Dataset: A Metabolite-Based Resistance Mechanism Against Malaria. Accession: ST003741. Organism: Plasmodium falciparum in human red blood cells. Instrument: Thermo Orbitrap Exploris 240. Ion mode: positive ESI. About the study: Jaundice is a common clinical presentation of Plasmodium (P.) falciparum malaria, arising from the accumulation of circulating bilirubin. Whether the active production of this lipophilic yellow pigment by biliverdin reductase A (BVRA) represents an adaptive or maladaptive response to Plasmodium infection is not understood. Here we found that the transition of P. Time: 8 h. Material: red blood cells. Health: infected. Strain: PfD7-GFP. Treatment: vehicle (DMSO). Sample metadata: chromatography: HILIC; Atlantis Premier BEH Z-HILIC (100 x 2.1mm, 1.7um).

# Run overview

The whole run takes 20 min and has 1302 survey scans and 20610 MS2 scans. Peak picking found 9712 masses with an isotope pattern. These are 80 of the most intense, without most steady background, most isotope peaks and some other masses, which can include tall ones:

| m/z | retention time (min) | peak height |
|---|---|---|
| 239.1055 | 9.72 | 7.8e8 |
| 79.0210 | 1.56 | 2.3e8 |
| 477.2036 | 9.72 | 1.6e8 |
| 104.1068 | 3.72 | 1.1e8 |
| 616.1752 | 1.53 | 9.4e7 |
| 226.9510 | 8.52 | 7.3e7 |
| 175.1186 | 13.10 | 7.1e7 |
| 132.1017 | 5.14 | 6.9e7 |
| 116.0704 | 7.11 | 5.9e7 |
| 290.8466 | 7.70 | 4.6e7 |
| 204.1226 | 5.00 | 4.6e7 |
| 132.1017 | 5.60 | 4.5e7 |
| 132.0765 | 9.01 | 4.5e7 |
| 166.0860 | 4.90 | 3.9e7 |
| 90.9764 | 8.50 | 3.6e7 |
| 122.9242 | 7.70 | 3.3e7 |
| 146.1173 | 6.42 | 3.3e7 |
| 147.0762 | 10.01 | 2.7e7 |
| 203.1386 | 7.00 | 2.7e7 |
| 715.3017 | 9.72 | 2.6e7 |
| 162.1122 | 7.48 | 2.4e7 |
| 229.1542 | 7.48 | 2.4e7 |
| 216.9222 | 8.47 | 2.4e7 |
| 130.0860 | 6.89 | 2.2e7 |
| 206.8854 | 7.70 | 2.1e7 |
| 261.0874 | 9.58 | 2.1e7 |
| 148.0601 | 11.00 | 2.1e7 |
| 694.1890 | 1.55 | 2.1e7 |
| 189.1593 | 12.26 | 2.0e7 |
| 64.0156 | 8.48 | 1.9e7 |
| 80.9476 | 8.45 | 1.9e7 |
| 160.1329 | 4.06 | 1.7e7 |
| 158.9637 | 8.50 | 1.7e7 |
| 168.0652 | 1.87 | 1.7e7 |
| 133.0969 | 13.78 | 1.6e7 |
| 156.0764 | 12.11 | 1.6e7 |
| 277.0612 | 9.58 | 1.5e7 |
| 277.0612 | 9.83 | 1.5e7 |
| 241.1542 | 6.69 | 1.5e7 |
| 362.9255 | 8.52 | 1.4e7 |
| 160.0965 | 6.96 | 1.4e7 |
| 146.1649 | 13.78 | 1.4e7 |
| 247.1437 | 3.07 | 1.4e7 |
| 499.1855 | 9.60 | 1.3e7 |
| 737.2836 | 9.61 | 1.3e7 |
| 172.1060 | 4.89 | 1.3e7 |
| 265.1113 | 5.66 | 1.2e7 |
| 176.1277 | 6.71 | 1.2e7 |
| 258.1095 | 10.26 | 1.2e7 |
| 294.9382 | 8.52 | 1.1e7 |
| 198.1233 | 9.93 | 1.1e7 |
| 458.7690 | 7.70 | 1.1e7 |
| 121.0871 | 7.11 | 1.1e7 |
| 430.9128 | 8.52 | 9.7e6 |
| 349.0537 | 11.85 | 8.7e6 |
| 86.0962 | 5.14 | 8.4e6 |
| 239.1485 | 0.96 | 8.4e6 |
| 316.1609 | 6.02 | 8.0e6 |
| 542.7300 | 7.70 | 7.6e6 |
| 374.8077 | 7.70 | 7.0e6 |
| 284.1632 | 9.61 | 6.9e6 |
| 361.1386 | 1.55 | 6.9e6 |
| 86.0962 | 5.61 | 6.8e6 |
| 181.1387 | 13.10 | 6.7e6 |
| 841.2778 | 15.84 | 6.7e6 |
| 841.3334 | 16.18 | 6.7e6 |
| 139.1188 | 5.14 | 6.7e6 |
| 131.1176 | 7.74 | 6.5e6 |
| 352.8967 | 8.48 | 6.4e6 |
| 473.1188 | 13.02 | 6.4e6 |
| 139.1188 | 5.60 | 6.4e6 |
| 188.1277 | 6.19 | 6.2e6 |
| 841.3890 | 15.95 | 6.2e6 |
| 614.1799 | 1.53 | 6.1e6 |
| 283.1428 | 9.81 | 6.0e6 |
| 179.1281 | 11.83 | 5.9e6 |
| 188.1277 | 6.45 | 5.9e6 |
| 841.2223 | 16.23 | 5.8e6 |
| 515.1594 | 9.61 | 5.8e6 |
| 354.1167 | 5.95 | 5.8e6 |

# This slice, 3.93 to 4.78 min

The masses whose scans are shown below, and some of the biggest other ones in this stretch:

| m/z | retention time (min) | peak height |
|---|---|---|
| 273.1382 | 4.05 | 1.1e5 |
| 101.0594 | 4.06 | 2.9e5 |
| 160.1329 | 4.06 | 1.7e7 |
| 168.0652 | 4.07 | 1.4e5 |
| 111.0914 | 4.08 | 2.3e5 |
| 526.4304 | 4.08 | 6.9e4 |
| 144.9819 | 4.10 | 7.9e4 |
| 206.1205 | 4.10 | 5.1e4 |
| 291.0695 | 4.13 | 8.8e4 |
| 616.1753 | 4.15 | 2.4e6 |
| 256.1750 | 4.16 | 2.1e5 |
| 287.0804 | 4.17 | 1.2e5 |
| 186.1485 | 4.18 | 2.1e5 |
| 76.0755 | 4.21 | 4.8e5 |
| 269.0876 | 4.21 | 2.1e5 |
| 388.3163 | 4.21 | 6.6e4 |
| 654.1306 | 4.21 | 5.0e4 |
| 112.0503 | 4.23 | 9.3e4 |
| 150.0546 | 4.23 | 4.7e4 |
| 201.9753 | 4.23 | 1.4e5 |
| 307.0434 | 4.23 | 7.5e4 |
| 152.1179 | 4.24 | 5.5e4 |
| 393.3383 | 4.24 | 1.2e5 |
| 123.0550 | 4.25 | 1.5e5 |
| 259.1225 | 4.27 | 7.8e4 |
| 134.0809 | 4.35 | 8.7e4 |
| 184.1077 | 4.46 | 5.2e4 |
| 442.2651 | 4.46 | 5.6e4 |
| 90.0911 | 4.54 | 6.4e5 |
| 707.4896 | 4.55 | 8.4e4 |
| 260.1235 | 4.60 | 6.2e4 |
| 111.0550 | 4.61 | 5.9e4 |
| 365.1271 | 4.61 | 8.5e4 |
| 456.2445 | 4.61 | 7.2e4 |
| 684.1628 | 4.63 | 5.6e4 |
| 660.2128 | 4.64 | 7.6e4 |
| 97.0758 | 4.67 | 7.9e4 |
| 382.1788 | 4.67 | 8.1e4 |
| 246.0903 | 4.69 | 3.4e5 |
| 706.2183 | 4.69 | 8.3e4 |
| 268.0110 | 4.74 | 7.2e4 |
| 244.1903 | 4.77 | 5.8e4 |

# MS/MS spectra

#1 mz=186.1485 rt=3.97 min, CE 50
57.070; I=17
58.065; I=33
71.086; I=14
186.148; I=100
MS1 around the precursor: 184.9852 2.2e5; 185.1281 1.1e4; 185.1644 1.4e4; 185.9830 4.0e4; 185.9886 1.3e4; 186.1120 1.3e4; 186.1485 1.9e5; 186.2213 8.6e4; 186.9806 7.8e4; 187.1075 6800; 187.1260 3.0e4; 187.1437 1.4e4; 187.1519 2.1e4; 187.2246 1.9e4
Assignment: C10H20NO2+; most likely C10H19NO2 as [M+H]+. No structure assigned. (p = 0.78).
Annotated peaks:
- m/z 57.070 C4H9+ (loss of C6H11NO2)
- m/z 58.065 C3H8N+ (loss of C7H12O2)
- m/z 71.086 C5H11+ (loss of C5H9NO2)
- m/z 186.148 precursor

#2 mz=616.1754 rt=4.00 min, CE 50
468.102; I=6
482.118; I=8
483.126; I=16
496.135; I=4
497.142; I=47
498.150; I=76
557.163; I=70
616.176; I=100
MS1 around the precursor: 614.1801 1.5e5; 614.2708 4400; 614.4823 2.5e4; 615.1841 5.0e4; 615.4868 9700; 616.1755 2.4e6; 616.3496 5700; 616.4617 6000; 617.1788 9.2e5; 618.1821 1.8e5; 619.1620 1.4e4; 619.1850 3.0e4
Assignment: Formula candidates: C28H30N3O13+ 0.09.

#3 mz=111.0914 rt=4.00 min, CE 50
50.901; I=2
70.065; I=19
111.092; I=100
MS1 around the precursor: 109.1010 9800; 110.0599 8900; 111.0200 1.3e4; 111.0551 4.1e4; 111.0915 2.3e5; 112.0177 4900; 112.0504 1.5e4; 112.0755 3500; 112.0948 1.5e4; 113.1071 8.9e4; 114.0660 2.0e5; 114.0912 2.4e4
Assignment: Composition C6H11N2+; not identified further. A better scan would help confirm this. (p = 0.97).
Annotated peaks:
- m/z 70.065 C4H8N+ (loss of C2H3N)
- m/z 111.092 precursor

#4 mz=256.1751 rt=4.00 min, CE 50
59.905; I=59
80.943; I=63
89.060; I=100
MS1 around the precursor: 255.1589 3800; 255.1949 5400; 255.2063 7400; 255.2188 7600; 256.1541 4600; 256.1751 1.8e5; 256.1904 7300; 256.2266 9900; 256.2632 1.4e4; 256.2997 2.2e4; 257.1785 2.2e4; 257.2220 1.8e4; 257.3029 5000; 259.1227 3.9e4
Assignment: Composition C10H26NO6+; not identified further. Another ion of the same compound would help confirm this.

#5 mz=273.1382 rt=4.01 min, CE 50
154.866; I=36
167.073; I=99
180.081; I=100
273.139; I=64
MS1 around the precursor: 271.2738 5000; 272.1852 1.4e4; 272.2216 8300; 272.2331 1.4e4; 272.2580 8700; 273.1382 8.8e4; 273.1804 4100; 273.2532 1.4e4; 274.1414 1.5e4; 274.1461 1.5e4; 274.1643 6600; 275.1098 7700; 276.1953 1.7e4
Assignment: Best ion formula, uncertain: C19H17N2+. (p = 0.86).
Annotated peaks:
- m/z 167.073 C12H9N+•
- m/z 180.081 C13H10N+ (loss of C6H7N)
- m/z 273.139 precursor
Ranked candidates for C19H16N2 [M+H]+:
- 20% N,N'-diphenylbenzenecarboximidamide, c1ccc(N=C(Nc2ccccc2)c2ccccc2)cc1
- 3% N-(benzhydrylideneamino)aniline, c1ccc(NN=C(c2ccccc2)c2ccccc2)cc1
- 77% not listed

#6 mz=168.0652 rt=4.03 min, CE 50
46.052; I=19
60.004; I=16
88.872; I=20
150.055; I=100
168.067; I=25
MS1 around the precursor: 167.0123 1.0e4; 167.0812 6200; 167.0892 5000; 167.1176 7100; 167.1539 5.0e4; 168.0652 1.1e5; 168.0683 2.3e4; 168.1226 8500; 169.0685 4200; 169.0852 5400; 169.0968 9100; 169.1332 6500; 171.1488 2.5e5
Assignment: C8H10NO3+; most likely C8H9NO3 as [M+H]+. No structure assigned. (p = 0.82).
Annotated peaks:
- m/z 150.055 C8H8NO2+ (loss of H2O)
- m/z 168.067 precursor
Ranked candidates for C8H9NO3 [M+H]+:
- 11% 5-oxo-3,6,7,8-tetrahydropyrrolizine-2-carboxylic acid, O=C(O)C1=CC2CCC(=O)N2C1
- 4% Pyridoxal, Cc1ncc(CO)c(C=O)c1O
- 4% 4,5,6,7-tetrahydrofuro[3,2-b]pyridine-3-carboxylic acid, O=C(O)c1coc2c1NCCC2
- 81% not listed

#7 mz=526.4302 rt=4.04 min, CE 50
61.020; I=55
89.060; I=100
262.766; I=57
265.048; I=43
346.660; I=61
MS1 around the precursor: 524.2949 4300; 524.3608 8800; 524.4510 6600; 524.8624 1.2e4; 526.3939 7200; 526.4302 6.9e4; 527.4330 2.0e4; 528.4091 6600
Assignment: Best ion formula, uncertain: C27H60NO8+. A better scan would help confirm this. Much of the strong signal is not assigned to this ion.

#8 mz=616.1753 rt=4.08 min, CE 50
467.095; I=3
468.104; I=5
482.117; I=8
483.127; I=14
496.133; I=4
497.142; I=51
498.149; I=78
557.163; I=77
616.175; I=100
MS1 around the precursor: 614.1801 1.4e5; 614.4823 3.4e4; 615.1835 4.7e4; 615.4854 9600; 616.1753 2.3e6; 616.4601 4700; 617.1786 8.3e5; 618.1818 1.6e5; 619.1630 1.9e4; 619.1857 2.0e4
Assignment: Formula candidates: C24H36NNaO14P+ 0.37.

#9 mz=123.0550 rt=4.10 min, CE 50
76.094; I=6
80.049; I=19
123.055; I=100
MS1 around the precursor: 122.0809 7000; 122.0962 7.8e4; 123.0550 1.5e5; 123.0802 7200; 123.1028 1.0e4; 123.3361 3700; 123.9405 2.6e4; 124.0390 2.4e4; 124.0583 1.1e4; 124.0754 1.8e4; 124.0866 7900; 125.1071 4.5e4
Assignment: C6H7N2O+; most likely C6H6N2O as [M+H]+. No structure assigned. A better scan would help confirm this. (p = 0.80).
Annotated peaks:
- m/z 80.049 C5H6N+ (loss of HNCO)
- m/z 123.055 precursor
Ranked candidates for C6H6N2O [M+H]+:
- 44% Nicotinamide, NC(=O)c1cccnc1
- 9% Isonicotinamide, NC(=O)c1ccncc1
- 47% not listed

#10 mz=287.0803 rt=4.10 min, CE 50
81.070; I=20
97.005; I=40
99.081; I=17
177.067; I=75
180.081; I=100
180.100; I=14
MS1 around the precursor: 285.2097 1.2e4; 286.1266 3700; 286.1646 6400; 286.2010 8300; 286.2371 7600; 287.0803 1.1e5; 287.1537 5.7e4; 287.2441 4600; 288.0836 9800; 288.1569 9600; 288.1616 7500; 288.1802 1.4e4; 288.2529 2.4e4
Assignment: Best ion formula, uncertain: C9H21O6P2+. (p = 0.70).
Annotated peaks:
- m/z 81.070 C6H9+
- m/z 97.005 CH6O3P+ (loss of C8H15O3P)
- m/z 99.081 C6H11O+ (loss of C3H10O5P2)
- m/z 177.067 C7H14O3P+ (loss of C2H7O3P)
Ranked candidates for C9H20O6P2 [M+H]+:
- 38% CCC1(COP(C)(=O)OC)COP(C)(=O)OC1
- 62% not listed

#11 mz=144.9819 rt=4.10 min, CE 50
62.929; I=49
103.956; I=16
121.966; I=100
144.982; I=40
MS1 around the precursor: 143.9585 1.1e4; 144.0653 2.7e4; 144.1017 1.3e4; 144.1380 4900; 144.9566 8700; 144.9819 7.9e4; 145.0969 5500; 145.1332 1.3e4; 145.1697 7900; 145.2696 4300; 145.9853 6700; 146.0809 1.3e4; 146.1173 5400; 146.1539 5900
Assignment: Reads as inorganic or metal-containing ion. (p = 0.80)

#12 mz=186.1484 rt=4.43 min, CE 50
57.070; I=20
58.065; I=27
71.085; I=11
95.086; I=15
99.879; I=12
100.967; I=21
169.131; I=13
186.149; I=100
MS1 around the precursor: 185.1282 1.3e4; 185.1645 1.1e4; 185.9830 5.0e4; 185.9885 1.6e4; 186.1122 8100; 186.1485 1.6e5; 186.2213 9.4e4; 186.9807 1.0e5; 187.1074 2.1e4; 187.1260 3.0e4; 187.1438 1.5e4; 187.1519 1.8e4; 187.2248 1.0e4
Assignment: Composition C10H20NO2+; not identified further. (p = 1.00).
Annotated peaks:
- m/z 57.070 C4H9+ (loss of C6H11NO2)
- m/z 58.065 C3H8N+ (loss of C7H12O2)
- m/z 71.085 C5H11+ (loss of C5H9NO2)
- m/z 95.086 C7H11+ (loss of C3H9NO2)
- m/z 186.149 precursor

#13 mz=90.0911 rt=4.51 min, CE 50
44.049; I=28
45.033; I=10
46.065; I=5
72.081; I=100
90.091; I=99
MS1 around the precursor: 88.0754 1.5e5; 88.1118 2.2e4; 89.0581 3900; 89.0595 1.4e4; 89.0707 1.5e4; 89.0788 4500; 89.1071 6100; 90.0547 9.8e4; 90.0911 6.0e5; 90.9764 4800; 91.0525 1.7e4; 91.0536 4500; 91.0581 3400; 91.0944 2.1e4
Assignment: C4H12NO+; most likely C4H11NO as [M+H]+. No structure assigned. (p = 0.95).
Annotated peaks:
- m/z 44.049 C2H6N+ (loss of C2H6O)
- m/z 45.033 C2H5O+ (loss of C2H7N)
- m/z 46.065 C2H8N+ (loss of C2H4O)
- m/z 72.081 C4H10N+ (loss of H2O)
- m/z 90.091 precursor
Ranked candidates for C4H11NO [M+H]+:
- 40% Dimethylethanolamine, CN(C)CCO
- 9% 4-Amino-1-butanol, NCCCCO
- 4% 3-aminobutan-2-ol, CC(N)C(C)O
- 47% not listed

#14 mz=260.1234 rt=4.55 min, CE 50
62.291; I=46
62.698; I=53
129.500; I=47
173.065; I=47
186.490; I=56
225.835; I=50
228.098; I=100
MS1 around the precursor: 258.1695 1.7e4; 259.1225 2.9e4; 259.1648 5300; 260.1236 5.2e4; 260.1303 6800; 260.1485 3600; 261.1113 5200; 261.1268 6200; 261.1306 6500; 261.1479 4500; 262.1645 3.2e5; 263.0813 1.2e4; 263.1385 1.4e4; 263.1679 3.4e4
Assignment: Best ion formula, uncertain: C10H18N3O5+. Much of the strong signal is not assigned to this ion.

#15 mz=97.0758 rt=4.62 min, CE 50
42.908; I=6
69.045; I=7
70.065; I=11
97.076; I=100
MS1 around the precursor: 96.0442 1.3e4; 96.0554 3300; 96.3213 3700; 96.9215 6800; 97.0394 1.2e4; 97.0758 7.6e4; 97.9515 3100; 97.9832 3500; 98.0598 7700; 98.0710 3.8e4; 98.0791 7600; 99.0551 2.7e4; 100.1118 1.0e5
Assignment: Composition C5H9N2+; not identified further. (p = 0.99).
Annotated peaks:
- m/z 69.045 C3H5N2+ (loss of C2H4)
- m/z 70.065 C4H8N+ (loss of HCN)
- m/z 97.076 precursor

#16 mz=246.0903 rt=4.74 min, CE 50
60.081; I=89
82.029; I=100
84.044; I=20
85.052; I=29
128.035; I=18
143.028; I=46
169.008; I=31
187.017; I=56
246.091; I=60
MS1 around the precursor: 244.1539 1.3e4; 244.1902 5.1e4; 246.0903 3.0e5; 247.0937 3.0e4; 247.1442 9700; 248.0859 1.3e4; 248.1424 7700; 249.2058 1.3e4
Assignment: Composition C9H16N3O3S+; not identified further. (p = 0.99). Class: Carboxylic acids and derivatives.
Annotated peaks:
- m/z 60.081 C3H10N+ (loss of C6H6N2O3S)
- m/z 82.029 C4H4NO+ (loss of C5H12N2O2S)
- m/z 84.044 C4H6NO+ (loss of C5H10N2O2S)
- m/z 128.035 C5H6NO3+ (loss of C4H10N2S)
- m/z 143.028 C5H7N2OS+ (loss of C4H9NO2)
- m/z 187.017 C6H7N2O3S+ (loss of C3H9N)
- m/z 246.091 precursor
Ranked candidates for C9H15N3O3S [M+H]+:
- 8% C[N+](C)(C)C(CC1NC(=S)NC1=O)C(=O)[O-] (in silico)
- 6% C[N+](C)(C)C(C(=O)[O-])C(O)c1c[nH]c(=S)[nH]1
- 86% not listed

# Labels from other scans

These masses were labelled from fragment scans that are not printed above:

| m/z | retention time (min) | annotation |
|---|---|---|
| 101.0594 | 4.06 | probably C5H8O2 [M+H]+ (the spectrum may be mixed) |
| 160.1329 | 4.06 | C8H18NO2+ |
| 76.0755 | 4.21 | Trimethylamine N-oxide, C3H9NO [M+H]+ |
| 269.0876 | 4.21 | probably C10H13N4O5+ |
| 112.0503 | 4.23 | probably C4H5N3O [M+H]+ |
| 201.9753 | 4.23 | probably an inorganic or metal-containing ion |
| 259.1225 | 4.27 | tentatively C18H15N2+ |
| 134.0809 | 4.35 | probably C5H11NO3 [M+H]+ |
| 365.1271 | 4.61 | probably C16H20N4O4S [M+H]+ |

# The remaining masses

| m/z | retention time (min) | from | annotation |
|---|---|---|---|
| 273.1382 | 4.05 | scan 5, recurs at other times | tentatively C19H17N2+ (perhaps background, or a peak's tail) |
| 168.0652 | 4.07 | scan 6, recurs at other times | probably C8H9NO3 [M+H]+ (perhaps background, or a peak's tail) |
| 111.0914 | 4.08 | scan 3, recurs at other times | probably C6H11N2+ (perhaps background, or a peak's tail) |
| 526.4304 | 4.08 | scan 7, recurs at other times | tentatively C27H60NO8+ (the spectrum may be mixed) (perhaps background, or a peak's tail) |
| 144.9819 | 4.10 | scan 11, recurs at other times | probably an inorganic or metal-containing ion (perhaps background, or a peak's tail) |
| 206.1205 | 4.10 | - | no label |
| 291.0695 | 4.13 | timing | probably [M+Na]+ of the molecule that gives 269.0876 (C10H12N4O5) |
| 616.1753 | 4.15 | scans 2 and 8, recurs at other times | no label (perhaps background, or a peak's tail) |
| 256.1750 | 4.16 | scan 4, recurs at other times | probably C10H26NO6+ (perhaps background, or a peak's tail) |
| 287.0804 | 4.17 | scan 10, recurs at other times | tentatively C9H21O6P2+ (perhaps background, or a peak's tail) |
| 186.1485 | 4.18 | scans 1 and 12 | probably C10H19NO2 [M+H]+ |
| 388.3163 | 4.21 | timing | probably [2M+NH4]+ of the molecule that gives 186.1485 (C10H19NO2) |
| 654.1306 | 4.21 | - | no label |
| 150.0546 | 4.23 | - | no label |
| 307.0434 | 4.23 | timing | probably [M+K]+ of the molecule that gives 269.0876 (C10H12N4O5) |
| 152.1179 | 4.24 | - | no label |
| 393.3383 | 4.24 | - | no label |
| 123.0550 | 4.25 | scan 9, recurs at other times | probably C6H6N2O [M+H]+ (perhaps background, or a peak's tail) |
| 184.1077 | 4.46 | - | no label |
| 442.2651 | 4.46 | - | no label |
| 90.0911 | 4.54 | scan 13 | probably C4H11NO [M+H]+ |
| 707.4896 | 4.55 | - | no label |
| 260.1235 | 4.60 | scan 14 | tentatively C10H18N3O5+ (the spectrum may be mixed) |
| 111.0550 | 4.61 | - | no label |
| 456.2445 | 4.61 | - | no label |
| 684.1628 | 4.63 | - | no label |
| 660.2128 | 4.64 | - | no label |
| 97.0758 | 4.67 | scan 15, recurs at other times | C5H9N2+ (perhaps background, or a peak's tail) |
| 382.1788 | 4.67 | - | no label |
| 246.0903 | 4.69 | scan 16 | C9H16N3O3S+ |
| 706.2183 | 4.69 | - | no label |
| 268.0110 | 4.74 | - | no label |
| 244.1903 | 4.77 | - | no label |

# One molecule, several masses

- At 4.18 min, 2 masses probably come from one molecule, C10H19NO2: 186.1485 [M+H]+ and 388.3163 [2M+NH4]+.
- At 4.21 min, 3 masses probably come from one molecule, C10H12N4O5: 269.0876 [M+H]+, 291.0695 [M+Na]+ and 307.0434 [M+K]+.